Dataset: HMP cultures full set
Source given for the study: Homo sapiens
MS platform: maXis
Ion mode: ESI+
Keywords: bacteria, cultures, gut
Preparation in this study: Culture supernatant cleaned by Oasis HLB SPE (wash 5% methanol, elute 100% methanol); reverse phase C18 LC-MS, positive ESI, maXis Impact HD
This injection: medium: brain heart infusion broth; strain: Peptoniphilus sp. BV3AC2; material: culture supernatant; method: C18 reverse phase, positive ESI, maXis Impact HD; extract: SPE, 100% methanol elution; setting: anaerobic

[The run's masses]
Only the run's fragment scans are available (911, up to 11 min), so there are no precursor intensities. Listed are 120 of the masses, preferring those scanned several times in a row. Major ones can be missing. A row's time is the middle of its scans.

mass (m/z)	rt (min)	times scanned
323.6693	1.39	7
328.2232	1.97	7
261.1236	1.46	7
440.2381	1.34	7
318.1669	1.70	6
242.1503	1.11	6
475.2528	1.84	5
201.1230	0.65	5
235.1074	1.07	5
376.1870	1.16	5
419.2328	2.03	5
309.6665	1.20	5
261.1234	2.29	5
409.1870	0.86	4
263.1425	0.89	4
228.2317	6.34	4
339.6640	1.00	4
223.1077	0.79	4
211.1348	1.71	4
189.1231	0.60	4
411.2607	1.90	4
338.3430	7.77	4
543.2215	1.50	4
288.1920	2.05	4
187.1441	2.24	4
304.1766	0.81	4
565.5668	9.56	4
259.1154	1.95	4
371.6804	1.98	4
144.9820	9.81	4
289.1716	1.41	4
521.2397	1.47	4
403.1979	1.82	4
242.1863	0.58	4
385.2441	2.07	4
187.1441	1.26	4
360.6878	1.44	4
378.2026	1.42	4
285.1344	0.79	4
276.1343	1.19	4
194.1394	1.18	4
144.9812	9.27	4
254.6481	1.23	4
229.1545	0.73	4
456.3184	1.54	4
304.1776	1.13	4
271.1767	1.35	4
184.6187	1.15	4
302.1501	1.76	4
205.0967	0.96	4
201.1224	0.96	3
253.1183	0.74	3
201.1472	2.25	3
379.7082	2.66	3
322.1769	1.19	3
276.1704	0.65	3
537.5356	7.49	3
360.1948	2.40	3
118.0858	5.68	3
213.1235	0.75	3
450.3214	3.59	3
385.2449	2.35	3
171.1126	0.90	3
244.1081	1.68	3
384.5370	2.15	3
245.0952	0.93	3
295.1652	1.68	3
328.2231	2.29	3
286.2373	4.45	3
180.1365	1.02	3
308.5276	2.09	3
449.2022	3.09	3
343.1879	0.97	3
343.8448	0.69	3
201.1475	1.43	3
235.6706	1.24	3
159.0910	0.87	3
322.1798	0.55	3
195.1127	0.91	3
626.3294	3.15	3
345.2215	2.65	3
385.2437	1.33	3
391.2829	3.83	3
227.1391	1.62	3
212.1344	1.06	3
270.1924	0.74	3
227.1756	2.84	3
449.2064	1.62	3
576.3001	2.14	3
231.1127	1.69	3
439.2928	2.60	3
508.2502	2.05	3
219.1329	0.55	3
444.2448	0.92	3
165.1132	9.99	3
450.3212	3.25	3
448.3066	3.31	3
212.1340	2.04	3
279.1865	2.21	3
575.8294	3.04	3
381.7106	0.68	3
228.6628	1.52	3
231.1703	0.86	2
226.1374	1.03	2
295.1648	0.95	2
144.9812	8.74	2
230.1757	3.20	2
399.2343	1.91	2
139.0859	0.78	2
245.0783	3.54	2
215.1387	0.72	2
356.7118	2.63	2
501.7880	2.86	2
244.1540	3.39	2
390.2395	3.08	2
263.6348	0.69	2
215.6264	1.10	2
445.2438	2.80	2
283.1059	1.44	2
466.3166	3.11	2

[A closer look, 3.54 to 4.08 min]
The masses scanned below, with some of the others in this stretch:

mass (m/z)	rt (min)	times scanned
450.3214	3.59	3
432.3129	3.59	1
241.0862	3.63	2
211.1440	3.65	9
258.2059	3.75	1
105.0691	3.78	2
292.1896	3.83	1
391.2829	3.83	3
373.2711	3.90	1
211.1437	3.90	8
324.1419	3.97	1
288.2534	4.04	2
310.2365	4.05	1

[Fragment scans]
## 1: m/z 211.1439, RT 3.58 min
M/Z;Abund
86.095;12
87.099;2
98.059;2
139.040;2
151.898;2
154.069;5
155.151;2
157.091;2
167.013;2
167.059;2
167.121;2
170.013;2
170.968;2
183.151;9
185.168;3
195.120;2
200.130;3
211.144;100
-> Likely formula C11H18N2O2 ([M+H]+, ion C11H19N2O2+).

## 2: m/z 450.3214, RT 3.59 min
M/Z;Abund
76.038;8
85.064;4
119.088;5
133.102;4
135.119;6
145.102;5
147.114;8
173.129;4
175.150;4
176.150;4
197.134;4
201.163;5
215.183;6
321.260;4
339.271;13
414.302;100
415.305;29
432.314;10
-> Ion formula C26H44NO5+; adduct and structure open. A better scan would help confirm this.

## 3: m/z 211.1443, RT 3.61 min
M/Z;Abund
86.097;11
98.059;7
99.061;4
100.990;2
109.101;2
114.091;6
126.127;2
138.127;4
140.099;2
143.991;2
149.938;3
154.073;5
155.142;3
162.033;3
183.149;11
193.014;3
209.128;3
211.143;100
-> [M+H]+ of C11H18N2O2; a weak lead is Cyclo(proline-leucine), CC(C)CC1NC(=O)C2CCCN2C1=O or something close to it.

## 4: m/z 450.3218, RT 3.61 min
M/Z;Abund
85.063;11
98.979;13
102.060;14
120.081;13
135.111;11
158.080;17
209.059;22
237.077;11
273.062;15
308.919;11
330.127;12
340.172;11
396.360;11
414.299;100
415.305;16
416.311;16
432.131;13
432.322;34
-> [M+H]+ of C26H43NO5; a weak lead is glycodeoxycholic acid, CC(CCC(=O)NCC(=O)O)C1CCC2C3CCC4CC(O)CCC4(C)C3CC(O)C12C or something close to it. Some main peaks are unassigned, so the spectrum may be mixed.

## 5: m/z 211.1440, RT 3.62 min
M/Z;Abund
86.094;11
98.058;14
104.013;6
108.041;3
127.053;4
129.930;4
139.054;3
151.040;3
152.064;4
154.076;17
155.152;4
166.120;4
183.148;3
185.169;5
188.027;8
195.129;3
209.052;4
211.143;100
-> Ion formula C11H19N2O2+; adduct and structure open.

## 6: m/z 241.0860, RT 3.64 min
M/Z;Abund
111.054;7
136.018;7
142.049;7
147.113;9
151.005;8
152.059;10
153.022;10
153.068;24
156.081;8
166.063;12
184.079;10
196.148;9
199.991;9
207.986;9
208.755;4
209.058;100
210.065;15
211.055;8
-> Ion formula C15H13O3+; adduct and structure open. A better scan would help confirm this.

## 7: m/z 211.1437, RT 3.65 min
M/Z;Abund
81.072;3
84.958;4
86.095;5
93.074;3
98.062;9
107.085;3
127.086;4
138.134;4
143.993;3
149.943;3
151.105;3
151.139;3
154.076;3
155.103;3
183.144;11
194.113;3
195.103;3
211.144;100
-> Ion formula C11H19N2O2+; adduct and structure open.

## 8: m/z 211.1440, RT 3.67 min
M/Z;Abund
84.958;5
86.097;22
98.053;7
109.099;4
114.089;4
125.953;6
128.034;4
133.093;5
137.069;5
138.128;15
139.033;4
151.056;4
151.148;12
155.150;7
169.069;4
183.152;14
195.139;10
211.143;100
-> [M+H]+ of C11H18N2O2; a weak lead is Cyclo(proline-leucine), CC(C)CC1NC(=O)C2CCCN2C1=O or something close to it.

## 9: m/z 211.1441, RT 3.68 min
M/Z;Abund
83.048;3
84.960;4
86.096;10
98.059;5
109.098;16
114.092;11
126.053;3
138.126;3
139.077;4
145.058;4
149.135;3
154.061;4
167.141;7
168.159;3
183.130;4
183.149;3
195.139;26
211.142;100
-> Best ion formula, uncertain: C11H19N2O2+.

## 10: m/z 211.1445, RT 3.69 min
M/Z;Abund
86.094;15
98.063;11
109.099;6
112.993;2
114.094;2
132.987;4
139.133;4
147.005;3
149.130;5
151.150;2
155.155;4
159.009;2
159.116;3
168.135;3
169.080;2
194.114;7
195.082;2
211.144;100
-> Ion formula C11H19N2O2+; adduct and structure open. A better scan would help confirm this.

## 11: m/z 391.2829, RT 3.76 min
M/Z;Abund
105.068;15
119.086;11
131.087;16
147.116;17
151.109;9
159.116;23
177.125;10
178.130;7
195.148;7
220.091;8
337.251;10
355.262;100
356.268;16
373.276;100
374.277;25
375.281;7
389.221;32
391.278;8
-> Ion formula C24H39O4+; adduct and structure open.

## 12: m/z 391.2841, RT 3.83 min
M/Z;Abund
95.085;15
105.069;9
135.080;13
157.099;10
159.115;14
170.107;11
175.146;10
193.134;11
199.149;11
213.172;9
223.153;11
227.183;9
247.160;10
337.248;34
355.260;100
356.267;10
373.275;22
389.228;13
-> Ion formula C24H39O4+; adduct and structure open.

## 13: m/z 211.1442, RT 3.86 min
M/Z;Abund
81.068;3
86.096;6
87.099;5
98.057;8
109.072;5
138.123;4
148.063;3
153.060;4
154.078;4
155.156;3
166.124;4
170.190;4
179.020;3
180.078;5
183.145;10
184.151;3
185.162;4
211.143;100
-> Best ion formula, uncertain: C11H19N2O2+.

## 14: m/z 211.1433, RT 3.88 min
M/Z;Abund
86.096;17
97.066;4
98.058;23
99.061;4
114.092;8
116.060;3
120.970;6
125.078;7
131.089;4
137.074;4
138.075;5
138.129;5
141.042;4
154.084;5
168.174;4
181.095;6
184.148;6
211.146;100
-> Small ions: 114.092 C6H12NO+, 86.096 C5H12N+. Often a marker: 86.096 (leucine or isoleucine immonium); isomers are possible.

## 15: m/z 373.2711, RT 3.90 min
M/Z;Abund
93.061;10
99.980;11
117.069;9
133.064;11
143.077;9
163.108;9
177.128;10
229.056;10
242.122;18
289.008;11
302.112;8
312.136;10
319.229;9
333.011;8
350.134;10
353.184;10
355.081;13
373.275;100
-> Small ions: 117.069 C9H9+.

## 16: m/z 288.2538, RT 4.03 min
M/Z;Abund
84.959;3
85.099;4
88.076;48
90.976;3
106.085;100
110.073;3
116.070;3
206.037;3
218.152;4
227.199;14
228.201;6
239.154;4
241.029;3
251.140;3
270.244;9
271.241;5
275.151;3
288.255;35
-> [M+H]+ of C16H33NO3; a weak lead is Lauryl diethanolamide, CCCCCCCCCCCC(=O)N(CCO)CCO or something close to it. A better scan would help confirm this.
Peaks: m/z 288.255 C16H34NO3+ (precursor); m/z 227.199 C14H27O2+ (C2H7NO lost); m/z 106.085 C4H12NO2+; m/z 88.076 C4H10NO+

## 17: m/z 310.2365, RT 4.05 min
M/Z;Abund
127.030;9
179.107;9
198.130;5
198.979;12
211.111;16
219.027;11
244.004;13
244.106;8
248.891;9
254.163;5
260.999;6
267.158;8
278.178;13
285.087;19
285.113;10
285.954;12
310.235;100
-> Comes out with scan 16, and the two masses fit one molecule, C16H33NO3, as [M+H]+ there and [M+Na]+ here. The ion is then C16H33NNaO3+.

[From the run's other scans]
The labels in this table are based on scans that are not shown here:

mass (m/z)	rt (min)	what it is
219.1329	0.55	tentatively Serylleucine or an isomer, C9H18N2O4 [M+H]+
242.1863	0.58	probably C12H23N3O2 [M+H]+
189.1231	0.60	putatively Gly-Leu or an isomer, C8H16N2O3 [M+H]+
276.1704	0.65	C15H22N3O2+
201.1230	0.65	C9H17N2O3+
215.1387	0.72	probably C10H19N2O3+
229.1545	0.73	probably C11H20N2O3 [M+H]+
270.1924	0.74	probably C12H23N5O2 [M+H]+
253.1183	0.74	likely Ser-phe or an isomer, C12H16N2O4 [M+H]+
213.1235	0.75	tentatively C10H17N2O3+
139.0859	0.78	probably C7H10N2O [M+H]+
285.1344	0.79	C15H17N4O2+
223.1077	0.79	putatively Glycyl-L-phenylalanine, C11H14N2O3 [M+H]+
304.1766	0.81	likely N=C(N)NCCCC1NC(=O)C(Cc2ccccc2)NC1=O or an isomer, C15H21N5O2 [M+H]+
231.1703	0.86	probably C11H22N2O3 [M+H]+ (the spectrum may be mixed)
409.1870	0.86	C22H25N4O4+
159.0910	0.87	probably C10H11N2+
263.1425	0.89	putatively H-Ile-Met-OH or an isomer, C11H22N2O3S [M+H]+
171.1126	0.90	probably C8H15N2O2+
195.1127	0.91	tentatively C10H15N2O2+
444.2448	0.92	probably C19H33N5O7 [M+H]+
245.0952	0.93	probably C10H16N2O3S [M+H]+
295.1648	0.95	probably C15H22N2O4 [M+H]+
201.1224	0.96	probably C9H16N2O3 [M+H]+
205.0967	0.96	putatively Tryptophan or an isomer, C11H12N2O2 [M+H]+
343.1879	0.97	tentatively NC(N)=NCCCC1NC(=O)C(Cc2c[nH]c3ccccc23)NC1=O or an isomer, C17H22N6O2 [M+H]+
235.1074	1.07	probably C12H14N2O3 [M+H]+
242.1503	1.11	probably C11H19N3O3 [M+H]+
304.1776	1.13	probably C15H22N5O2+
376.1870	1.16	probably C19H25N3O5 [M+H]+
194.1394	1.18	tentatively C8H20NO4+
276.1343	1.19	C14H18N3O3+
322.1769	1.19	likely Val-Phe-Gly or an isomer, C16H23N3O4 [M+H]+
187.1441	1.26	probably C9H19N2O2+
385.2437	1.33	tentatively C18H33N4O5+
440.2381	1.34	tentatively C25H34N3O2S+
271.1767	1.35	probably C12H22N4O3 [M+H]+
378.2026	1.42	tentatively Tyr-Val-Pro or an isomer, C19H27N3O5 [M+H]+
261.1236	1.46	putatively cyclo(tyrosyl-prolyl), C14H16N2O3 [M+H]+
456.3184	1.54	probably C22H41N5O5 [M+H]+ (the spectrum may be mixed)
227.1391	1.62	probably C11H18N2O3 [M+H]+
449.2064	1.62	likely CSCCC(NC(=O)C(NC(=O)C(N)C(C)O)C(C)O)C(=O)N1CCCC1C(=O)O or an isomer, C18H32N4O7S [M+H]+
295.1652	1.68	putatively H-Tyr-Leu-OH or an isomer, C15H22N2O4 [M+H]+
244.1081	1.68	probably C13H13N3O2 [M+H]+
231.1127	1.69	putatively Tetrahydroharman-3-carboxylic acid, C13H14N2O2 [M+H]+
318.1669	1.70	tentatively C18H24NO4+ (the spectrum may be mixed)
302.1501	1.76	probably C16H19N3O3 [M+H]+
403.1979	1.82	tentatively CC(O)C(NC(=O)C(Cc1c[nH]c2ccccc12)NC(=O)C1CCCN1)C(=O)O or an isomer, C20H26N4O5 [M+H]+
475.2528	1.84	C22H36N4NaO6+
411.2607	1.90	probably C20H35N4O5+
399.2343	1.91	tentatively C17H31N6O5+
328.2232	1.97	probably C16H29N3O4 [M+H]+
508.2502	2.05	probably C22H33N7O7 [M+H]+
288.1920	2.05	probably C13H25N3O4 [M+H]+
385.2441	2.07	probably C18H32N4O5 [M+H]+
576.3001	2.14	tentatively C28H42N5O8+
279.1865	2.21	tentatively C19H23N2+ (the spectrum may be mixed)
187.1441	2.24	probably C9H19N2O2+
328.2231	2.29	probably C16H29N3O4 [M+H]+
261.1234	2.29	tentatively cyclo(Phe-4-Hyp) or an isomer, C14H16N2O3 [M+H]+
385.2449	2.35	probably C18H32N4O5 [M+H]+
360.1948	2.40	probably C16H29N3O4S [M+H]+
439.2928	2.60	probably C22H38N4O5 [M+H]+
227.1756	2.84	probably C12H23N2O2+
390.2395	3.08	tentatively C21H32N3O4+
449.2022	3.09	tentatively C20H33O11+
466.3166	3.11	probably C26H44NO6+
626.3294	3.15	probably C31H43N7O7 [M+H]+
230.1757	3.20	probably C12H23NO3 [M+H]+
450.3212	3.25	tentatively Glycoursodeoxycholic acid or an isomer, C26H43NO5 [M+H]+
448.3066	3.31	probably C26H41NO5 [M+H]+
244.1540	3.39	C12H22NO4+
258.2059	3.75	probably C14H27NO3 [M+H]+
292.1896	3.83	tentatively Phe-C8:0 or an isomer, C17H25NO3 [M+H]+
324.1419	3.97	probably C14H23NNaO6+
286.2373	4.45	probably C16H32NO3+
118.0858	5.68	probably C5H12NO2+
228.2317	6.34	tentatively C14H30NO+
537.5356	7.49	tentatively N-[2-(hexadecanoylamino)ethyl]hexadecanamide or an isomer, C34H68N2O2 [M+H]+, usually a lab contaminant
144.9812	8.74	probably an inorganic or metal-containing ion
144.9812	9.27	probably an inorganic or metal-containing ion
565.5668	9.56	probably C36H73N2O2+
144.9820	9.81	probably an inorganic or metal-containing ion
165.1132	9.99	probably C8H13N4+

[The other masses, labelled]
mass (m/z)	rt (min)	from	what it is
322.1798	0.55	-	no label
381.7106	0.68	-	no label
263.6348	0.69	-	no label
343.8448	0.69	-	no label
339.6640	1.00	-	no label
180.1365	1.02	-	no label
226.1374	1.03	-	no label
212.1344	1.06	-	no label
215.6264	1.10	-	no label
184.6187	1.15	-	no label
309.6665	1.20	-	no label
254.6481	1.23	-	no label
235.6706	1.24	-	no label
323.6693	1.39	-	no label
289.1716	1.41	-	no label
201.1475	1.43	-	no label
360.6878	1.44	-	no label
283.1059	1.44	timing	probably [M+Na]+ of the molecule that gives 261.1236 (putatively cyclo(tyrosyl-prolyl))
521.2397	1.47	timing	probably [2M+H]+ of the molecule that gives 261.1236 (putatively cyclo(tyrosyl-prolyl))
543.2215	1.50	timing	probably [2M+Na]+ of the molecule that gives 261.1236 (putatively cyclo(tyrosyl-prolyl))
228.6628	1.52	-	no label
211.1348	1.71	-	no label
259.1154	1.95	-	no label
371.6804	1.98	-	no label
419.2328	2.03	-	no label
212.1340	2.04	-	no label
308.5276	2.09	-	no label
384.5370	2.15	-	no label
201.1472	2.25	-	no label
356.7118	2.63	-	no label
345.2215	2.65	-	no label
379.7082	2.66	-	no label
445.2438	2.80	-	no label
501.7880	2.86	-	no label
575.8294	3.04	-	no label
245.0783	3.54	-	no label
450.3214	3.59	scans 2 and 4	tentatively glycodeoxycholic acid or an isomer, C26H43NO5 [M+H]+ (the spectrum may be mixed)
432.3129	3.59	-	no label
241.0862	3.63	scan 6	probably C15H13O3+
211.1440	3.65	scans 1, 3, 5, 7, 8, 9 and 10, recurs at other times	tentatively Cyclo(proline-leucine) or an isomer, C11H18N2O2 [M+H]+ (perhaps background, or a peak's tail)
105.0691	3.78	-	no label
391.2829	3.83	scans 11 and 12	probably C24H39O4+
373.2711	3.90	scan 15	no label
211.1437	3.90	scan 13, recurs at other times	tentatively C11H19N2O2+ (perhaps background, or a peak's tail)
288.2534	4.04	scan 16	tentatively Lauryl diethanolamide or an isomer, C16H33NO3 [M+H]+, usually a lab contaminant
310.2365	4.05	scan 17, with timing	probably [M+Na]+ of the molecule that gives 288.2534 (tentatively Lauryl diethanolamide or an isomer), usually a lab contaminant
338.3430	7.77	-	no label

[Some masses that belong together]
- At 1.46 min, 4 masses probably come from one molecule, putatively cyclo(tyrosyl-prolyl) (C14H16N2O3): 261.1236 [M+H]+, 283.1059 [M+Na]+, 521.2397 [2M+H]+ and 543.2215 [2M+Na]+.
- At 4.04 min, 2 masses probably come from one molecule, tentatively Lauryl diethanolamide or an isomer (C16H33NO3), usually a lab contaminant: 288.2534 [M+H]+ and 310.2365 [M+Na]+.